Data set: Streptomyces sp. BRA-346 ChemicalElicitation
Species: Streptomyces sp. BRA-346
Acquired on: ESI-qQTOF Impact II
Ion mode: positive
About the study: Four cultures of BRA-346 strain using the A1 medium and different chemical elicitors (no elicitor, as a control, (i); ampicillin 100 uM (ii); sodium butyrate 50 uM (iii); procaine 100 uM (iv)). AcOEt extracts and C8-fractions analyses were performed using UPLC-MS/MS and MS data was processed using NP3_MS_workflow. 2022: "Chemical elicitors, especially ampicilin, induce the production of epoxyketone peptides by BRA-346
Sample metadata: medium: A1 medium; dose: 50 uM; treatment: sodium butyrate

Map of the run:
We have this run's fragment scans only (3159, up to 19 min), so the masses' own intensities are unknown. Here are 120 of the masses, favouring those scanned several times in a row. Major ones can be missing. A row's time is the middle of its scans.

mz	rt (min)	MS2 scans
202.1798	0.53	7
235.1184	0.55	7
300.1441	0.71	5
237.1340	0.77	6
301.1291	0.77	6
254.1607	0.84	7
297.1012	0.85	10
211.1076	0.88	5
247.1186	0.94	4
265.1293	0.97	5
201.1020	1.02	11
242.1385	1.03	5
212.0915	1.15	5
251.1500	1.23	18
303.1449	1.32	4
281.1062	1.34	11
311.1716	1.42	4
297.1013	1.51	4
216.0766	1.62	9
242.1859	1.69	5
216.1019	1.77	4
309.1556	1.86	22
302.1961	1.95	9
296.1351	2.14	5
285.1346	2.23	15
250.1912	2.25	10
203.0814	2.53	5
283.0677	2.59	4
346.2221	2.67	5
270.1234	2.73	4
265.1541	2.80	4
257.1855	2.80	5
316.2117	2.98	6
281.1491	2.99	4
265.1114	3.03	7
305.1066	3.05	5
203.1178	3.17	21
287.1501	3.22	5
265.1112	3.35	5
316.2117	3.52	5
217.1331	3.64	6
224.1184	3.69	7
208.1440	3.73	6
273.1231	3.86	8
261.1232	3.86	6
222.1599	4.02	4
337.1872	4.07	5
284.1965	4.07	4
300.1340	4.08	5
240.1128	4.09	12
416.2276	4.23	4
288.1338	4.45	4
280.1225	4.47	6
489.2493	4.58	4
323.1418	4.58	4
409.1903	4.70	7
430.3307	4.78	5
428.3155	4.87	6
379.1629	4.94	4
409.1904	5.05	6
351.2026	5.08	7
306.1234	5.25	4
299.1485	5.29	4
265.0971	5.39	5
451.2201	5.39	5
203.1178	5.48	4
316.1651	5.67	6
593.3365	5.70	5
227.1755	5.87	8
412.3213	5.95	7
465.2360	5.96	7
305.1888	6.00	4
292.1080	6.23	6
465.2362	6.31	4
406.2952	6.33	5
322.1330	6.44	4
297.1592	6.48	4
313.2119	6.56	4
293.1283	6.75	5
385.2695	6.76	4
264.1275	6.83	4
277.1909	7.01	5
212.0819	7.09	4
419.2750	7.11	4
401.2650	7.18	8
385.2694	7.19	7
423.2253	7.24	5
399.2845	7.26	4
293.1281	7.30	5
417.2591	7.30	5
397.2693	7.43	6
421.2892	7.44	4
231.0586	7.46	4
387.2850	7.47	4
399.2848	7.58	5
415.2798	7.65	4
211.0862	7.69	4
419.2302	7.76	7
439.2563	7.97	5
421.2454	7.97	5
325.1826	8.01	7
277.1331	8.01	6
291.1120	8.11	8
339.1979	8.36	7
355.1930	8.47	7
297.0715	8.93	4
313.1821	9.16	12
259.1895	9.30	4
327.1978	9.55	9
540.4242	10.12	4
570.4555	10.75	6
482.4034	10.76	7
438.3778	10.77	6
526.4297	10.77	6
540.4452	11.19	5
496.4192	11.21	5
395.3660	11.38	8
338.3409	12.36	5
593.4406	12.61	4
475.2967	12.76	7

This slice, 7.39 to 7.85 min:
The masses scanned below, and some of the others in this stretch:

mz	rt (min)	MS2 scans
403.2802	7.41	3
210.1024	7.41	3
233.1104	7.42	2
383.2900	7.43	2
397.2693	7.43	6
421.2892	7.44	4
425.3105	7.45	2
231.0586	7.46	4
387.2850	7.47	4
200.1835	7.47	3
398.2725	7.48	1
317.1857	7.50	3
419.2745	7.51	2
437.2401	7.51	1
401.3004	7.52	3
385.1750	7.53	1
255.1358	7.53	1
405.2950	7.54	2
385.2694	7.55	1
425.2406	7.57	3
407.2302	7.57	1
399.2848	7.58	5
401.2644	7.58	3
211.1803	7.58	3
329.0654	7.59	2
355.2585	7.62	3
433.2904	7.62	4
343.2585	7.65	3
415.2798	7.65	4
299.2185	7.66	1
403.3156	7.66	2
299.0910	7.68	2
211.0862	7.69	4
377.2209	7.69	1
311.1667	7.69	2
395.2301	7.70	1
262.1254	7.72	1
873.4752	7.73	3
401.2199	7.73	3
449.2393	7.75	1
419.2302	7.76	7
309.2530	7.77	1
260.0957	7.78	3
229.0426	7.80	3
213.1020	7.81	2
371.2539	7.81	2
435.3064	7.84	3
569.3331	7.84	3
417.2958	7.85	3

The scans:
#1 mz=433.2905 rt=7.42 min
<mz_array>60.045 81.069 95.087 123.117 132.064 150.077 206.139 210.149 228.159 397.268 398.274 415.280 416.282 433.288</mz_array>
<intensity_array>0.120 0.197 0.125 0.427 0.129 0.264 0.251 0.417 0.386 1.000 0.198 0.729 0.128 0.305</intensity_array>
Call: Fragment formulas: 415.280 C21H39N2O6+, 397.268 C21H37N2O5+, 210.149 C12H20NO2+, 123.117 C9H15+. Ion formula C21H41N2O7+; adduct and structure open.

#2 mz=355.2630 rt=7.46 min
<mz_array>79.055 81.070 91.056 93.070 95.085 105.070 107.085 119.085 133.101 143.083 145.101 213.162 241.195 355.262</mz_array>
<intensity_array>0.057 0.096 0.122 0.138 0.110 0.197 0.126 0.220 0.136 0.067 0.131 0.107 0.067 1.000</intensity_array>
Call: Assigned product ions: 133.101 C10H13+, 119.085 C9H11+, 105.070 C8H9+, 93.070 C7H9+. Ion formula C24H35O2+; adduct and structure open. Likely class: Steroids and steroid derivatives.
Candidates for C24H38O4 [M+H-2H2O]+, with the chance of each: 3alpha,12beta-Dihydroxy-5beta-chol-9(11)-en-24-oic Acid, CC(CCC(=O)O)C1CCC2C3CCC4CC(O)CCC4(C)C3=CC(O)C12C (10%) | CC(CCC(=O)O)C1CCC2C3C(O)CC4CCC=CC4(C)C3CC(O)C12C (5%) | something else (85%)

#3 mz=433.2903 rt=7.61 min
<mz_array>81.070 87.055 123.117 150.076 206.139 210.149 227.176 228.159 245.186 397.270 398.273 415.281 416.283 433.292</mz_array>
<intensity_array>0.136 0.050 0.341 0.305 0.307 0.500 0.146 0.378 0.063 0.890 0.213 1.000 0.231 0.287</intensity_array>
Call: Fragment formulas: 415.281 C21H39N2O6+, 397.270 C21H37N2O5+, 228.159 C12H22NO3+, 210.149 C12H20NO2+, 206.139 C9H20NO4+, 123.117 C9H15+. Ion formula C21H41N2O7+; adduct and structure open.

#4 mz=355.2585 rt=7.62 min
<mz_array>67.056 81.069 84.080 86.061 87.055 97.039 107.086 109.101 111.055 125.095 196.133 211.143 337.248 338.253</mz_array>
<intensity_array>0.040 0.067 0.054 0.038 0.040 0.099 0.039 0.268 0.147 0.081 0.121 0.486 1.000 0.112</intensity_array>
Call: Fragment formulas: 337.248 C19H33N2O3+, 211.143 C11H19N2O2+, 109.101 C8H13+. Ion formula C19H35N2O4+; adduct and structure open.

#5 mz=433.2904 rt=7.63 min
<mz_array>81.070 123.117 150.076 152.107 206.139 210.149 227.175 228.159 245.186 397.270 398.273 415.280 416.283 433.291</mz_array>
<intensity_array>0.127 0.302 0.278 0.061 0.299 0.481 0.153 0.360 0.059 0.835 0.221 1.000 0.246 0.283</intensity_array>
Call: Peaks explained: 415.280 C21H39N2O6+, 397.270 C21H37N2O5+. Ion formula C21H41N2O7+; adduct and structure open.

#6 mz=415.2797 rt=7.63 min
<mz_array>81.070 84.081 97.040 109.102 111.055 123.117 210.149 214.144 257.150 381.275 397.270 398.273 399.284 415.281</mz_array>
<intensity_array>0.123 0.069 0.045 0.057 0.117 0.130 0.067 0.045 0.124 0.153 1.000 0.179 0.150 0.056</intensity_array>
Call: Assigned product ions: 397.270 C21H37N2O5+, 257.150 C12H21N2O4+, 123.117 C9H15+, 111.055 C5H7N2O+, 84.081 C5H10N+, 81.070 C6H9+. Ion formula C21H39N2O6+; adduct and structure open.

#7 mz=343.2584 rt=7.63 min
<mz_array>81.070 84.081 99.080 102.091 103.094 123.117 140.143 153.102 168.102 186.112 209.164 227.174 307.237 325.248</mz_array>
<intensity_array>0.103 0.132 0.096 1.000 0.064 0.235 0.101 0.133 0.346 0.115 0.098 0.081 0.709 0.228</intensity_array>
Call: Assigned product ions: 325.248 C18H33N2O3+, 307.237 C18H31N2O2+, 168.102 C9H14NO2+, 153.102 C8H13N2O+, 123.117 C9H15+, 102.091 C5H12NO+. C18H35N2O4+; most likely C18H34N2O4 as [M+H]+. No structure assigned. Likely class: Carboxylic acids and derivatives.

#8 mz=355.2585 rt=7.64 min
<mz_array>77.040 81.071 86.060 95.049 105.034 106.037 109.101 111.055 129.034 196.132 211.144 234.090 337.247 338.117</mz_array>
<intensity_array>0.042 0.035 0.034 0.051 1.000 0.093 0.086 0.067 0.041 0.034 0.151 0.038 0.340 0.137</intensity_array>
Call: Assigned ions: 337.247 C19H33N2O3+, 211.144 C11H19N2O2+, 105.034 C7H5O+. Tentative composition C19H35N2O4+.

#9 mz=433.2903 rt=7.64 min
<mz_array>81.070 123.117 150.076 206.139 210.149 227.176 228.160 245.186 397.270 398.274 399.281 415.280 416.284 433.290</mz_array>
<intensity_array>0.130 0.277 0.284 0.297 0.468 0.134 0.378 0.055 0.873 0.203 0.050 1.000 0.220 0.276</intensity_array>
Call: Assigned ions: 415.280 C21H39N2O6+, 397.270 C21H37N2O5+, 210.149 C12H20NO2+. Ion formula C21H41N2O7+; adduct and structure open.

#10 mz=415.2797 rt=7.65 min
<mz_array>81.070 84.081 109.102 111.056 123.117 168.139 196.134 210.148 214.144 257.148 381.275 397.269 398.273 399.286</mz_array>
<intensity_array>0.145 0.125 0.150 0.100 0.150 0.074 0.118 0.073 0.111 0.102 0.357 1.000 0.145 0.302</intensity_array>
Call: Assigned product ions: 397.269 C21H37N2O5+, 123.117 C9H15+, 109.102 C8H13+, 81.070 C6H9+. Ion formula C21H39N2O6+; adduct and structure open.

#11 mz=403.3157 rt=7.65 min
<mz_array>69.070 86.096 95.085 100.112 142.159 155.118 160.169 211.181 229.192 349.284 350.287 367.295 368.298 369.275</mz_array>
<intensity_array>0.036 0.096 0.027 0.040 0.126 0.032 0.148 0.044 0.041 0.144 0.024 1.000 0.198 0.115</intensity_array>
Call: Fragment formulas: 367.295 C21H39N2O3+, 349.284 C21H37N2O2+, 160.169 C9H22NO+. Best formula C21H42N2O5 as [M+H]+; not identified further.

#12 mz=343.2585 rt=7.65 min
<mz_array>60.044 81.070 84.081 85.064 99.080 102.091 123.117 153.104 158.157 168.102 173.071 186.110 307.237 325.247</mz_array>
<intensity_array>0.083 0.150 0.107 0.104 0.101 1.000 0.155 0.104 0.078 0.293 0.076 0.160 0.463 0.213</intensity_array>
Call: Fragment formulas: 325.247 C18H33N2O3+, 307.237 C18H31N2O2+, 168.102 C9H14NO2+, 123.117 C9H15+, 102.091 C5H12NO+, 81.070 C6H9+. C18H35N2O4+; most likely C18H34N2O4 as [M+H]+. No structure assigned. Likely class: Carboxylic acids and derivatives.

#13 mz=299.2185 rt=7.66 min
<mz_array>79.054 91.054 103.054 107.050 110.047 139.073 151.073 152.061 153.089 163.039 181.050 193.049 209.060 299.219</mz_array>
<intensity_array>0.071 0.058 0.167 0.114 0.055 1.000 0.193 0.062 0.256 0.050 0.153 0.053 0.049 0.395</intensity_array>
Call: Tentative composition C13H27N6O2+. A better scan would help confirm this.
Candidates for C13H26N6O2 [M+H]+, with the chance of each: 2-N,4-N-bis(butoxymethyl)-1,3,5-triazine-2,4,6-triamine, CCCCOCNc1nc(N)nc(NCOCCCC)n1 (23%) | 2-N,2-N-bis(butoxymethyl)-1,3,5-triazine-2,4,6-triamine, CCCCOCN(COCCCC)c1nc(N)nc(N)n1 (12%) | something else (65%)

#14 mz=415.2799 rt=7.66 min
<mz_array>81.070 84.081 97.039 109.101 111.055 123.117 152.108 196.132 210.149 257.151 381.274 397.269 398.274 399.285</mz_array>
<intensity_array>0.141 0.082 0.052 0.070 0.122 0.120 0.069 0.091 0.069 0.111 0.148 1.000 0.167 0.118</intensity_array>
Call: Peaks explained: 397.269 C21H37N2O5+, 81.070 C6H9+. Ion formula C21H39N2O6+; adduct and structure open.

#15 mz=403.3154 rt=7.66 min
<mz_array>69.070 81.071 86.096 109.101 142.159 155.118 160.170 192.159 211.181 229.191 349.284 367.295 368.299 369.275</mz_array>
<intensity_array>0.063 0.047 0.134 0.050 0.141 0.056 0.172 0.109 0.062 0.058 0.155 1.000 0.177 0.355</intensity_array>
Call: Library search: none. Candidate ion formulas, none certain: C21H43N2O5+ 0.46. Neutral losses: 2 H2O to 367.295, 3 H2O to 349.284. By mass alone: 160.170 C9H22NO+, 155.118 C8H15N2O+, 142.159 C9H20N+, 86.096 C5H12N+, 69.070 C5H9+.

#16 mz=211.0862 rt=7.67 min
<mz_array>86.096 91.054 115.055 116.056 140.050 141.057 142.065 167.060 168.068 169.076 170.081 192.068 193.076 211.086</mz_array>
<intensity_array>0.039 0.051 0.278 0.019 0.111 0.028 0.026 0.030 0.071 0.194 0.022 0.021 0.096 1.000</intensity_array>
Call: Peaks explained: 193.076 C13H9N2+, 169.076 C11H9N2+, 140.050 C10H6N+, 115.055 C9H7+. Tentatively 1-acetyl beta carboline, CC(=O)c1nccc2c1[nH]c1ccccc12 or a related isomer (C13H10N2O, [M+H]+).
Candidates for C13H10N2O [M+H]+, with the chance of each: 1-acetyl beta carboline, CC(=O)c1nccc2c1[nH]c1ccccc12 (47%) | 1-(1H-perimidin-2-yl)ethanone, CC(=O)C1=Nc2cccc3cccc(c23)N1 (6%) | 1-(9H-pyrido[3,4-b]indol-4-yl)ethanone, CC(=O)c1cncc2[nH]c3ccccc3c12 (3%) | something else (44%)

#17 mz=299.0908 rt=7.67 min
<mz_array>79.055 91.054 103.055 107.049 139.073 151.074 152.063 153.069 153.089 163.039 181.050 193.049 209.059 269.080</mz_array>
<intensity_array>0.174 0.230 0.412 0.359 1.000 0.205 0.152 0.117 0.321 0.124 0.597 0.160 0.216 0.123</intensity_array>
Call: Peaks explained: 181.050 C9H9O4+, 107.049 C7H7O+, 103.055 C8H7+. C17H15O5+; most likely C17H14O5 as [M+H]+. No structure assigned.

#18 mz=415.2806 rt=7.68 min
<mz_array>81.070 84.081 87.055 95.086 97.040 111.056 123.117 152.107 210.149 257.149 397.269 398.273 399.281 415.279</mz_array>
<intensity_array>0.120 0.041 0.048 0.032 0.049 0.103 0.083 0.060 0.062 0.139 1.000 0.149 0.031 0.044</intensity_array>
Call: Fragments: 397.269 C21H37N2O5+, 257.149 C12H21N2O4+, 210.149 C12H20NO2+, 123.117 C9H15+, 111.056 C5H7N2O+, 81.070 C6H9+. C21H39N2O6+; most likely C21H38N2O6 as [M+H]+. No structure assigned.
Candidates for C21H38N2O6 [M+H]+, with the chance of each: Epopromycin B, CC(C)CCCCCC(=O)NC(CO)C(=O)NC(CC(C)C)C(=O)C1(CO)CO1 (31%) | something else (69%)

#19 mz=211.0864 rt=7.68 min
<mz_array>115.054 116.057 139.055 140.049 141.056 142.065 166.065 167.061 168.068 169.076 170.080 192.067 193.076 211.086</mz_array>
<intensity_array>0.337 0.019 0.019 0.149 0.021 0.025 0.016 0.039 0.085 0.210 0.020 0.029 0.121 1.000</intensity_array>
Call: Fragments: 193.076 C13H9N2+, 169.076 C11H9N2+, 140.049 C10H6N+, 115.054 C9H7+. Tentatively 1-acetyl beta carboline, CC(=O)c1nccc2c1[nH]c1ccccc12 or a related isomer (C13H10N2O, [M+H]+).
Candidates for C13H10N2O [M+H]+, with the chance of each: 1-acetyl beta carboline, CC(=O)c1nccc2c1[nH]c1ccccc12 (48%) | 1-(1H-perimidin-2-yl)ethanone, CC(=O)C1=Nc2cccc3cccc(c23)N1 (6%) | 1-(9H-pyrido[3,4-b]indol-4-yl)ethanone, CC(=O)c1cncc2[nH]c3ccccc3c12 (3%) | something else (43%)

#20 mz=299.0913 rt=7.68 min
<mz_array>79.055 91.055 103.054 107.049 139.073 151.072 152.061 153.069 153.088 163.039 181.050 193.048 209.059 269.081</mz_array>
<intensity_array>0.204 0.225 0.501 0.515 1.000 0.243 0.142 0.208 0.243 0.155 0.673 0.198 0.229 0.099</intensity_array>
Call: C17H15O5+; most likely C17H14O5 as [M+H]+. No structure assigned.

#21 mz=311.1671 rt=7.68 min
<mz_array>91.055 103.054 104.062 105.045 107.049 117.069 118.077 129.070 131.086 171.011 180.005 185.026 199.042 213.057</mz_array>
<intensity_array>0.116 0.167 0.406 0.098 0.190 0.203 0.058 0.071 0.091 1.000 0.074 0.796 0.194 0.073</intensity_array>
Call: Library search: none. Candidate ion formulas, none certain: C17H27O3S+ 0.83. If C17H27O3S+: fragment formulas: 199.042 C9H11O3S+, 185.026 C8H9O3S+, 171.011 C7H7O3S+, 117.069 C9H9+, 107.049 C7H7O+, 103.054 C8H7+.

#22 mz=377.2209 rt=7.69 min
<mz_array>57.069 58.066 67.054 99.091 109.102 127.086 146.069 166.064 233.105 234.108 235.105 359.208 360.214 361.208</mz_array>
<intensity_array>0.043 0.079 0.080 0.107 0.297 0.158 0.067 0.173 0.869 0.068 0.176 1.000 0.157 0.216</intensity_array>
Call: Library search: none. Candidate ion formulas, none certain: C17H34N2O5P+ 0.10. By mass alone: 109.102 C8H13+, 99.091 C5H11N2+, 67.054 C5H7+, 58.066 C3H8N+.

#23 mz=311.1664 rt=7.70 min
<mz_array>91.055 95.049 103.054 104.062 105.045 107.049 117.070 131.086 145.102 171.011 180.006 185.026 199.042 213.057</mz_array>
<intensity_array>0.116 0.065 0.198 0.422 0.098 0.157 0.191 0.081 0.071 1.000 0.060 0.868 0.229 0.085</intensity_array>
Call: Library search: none. Candidate ion formulas, none certain: C17H27O3S+ 0.14. By mass alone: 131.086 C10H11+, 117.070 C9H9+, 107.049 C7H7O+, 105.045 C6H5N2+, 103.054 C8H7+.

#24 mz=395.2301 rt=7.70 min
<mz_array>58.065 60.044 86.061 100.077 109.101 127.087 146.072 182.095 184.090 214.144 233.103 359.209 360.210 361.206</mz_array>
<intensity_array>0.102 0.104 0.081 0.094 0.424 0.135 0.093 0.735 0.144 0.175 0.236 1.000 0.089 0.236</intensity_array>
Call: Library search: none. No formula scored well. Neutral losses: 2 H2O to 359.209. By mass alone: 127.087 C6H11N2O+, 109.101 C8H13+, 86.061 C4H8NO+, 60.044 C2H6NO+, 58.065 C3H8N+.

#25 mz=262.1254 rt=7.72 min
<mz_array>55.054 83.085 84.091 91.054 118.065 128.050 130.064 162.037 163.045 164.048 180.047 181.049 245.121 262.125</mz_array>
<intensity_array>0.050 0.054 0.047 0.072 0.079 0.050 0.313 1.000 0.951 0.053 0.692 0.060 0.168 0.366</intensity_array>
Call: Fragment formulas: 180.047 C9H10NOS+, 162.037 C9H8NS+, 130.064 C9H8N+. Formula only (level 4): ion C15H20NOS+; adduct uncertain.

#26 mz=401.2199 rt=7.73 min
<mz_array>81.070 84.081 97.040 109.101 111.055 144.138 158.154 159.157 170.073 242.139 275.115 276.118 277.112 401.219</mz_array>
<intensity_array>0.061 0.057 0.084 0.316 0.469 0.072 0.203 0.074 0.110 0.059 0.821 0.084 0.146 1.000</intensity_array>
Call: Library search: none. No formula scored well. By mass alone: 111.055 C5H7N2O+, 109.101 C8H13+, 97.040 C4H5N2O+, 84.081 C5H10N+, 81.070 C6H9+.

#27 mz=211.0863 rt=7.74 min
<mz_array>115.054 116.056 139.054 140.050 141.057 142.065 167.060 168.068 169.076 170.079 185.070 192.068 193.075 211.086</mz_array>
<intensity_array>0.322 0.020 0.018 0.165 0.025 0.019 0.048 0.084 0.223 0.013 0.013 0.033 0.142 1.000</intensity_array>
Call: Assigned ions: 169.076 C11H9N2+, 140.050 C10H6N+, 115.054 C9H7+. Tentatively 1-acetyl beta carboline, CC(=O)c1nccc2c1[nH]c1ccccc12 or a related isomer (C13H10N2O, [M+H]+).
Candidates for C13H10N2O [M+H]+, with the chance of each: 1-acetyl beta carboline, CC(=O)c1nccc2c1[nH]c1ccccc12 (48%) | 1-(1H-perimidin-2-yl)ethanone, CC(=O)C1=Nc2cccc3cccc(c23)N1 (6%) | 1-(9H-pyrido[3,4-b]indol-4-yl)ethanone, CC(=O)c1cncc2[nH]c3ccccc3c12 (3%) | something else (43%)

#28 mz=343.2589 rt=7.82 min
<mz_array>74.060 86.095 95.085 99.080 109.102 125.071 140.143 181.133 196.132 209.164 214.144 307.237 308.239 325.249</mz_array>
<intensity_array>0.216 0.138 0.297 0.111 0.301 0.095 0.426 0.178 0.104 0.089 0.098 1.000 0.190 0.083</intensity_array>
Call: Assigned product ions: 307.237 C18H31N2O2+, 181.133 C10H17N2O+, 140.143 C9H18N+, 99.080 C6H11O+, 95.085 C7H11+, 74.060 C3H8NO+. C18H35N2O4+; most likely C18H34N2O4 as [M+H]+. No structure assigned.

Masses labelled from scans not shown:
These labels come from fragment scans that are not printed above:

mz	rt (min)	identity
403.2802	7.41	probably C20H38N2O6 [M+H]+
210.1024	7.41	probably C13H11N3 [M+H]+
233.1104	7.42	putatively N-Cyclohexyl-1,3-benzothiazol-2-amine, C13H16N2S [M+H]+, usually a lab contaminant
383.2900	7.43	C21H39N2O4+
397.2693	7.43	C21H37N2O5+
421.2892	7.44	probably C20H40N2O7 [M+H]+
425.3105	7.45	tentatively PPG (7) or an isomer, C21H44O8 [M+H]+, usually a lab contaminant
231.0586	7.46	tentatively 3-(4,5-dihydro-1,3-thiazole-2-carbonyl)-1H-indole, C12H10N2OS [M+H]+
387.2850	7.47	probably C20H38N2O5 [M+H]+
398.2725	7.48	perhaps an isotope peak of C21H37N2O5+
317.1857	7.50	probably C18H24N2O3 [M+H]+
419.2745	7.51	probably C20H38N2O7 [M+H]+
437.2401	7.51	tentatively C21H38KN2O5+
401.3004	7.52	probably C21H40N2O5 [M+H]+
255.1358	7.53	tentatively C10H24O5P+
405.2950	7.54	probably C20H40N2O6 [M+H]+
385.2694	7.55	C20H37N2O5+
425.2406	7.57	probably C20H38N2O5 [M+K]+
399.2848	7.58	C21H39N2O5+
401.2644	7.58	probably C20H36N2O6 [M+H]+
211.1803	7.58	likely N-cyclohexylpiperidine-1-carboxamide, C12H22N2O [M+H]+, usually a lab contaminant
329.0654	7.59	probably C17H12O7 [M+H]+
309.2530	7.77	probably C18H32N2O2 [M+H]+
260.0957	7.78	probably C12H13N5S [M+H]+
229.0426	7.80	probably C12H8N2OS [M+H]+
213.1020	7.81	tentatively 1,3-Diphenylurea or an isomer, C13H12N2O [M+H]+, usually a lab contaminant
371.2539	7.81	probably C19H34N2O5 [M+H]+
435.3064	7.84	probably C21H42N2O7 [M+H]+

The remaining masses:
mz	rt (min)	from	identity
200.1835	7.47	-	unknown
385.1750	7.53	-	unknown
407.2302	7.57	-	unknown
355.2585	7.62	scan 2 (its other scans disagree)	C24H35O2+
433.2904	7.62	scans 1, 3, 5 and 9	C21H41N2O7+
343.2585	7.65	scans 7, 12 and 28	probably C18H34N2O4 [M+H]+
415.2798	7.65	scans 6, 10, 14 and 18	probably C21H38N2O6 [M+H]+
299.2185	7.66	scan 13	tentatively C13H27N6O2+
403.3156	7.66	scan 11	probably C21H42N2O5 [M+H]+
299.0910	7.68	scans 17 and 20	probably C17H14O5 [M+H]+
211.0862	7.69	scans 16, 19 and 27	tentatively 1-acetyl beta carboline or an isomer, C13H10N2O [M+H]+
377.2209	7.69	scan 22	unknown
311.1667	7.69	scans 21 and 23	unknown
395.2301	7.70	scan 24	unknown
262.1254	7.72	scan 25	C15H20NOS+
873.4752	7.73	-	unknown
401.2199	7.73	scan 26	unknown
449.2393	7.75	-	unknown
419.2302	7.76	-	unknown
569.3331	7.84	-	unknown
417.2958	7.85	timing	probably [M+H-H2O]+ of the molecule that gives 435.3064 (C21H42N2O7)

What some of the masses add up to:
- At 7.84 min, 2 masses probably come from one molecule, C21H42N2O7: 435.3064 [M+H]+ and 417.2958 [M+H-H2O]+.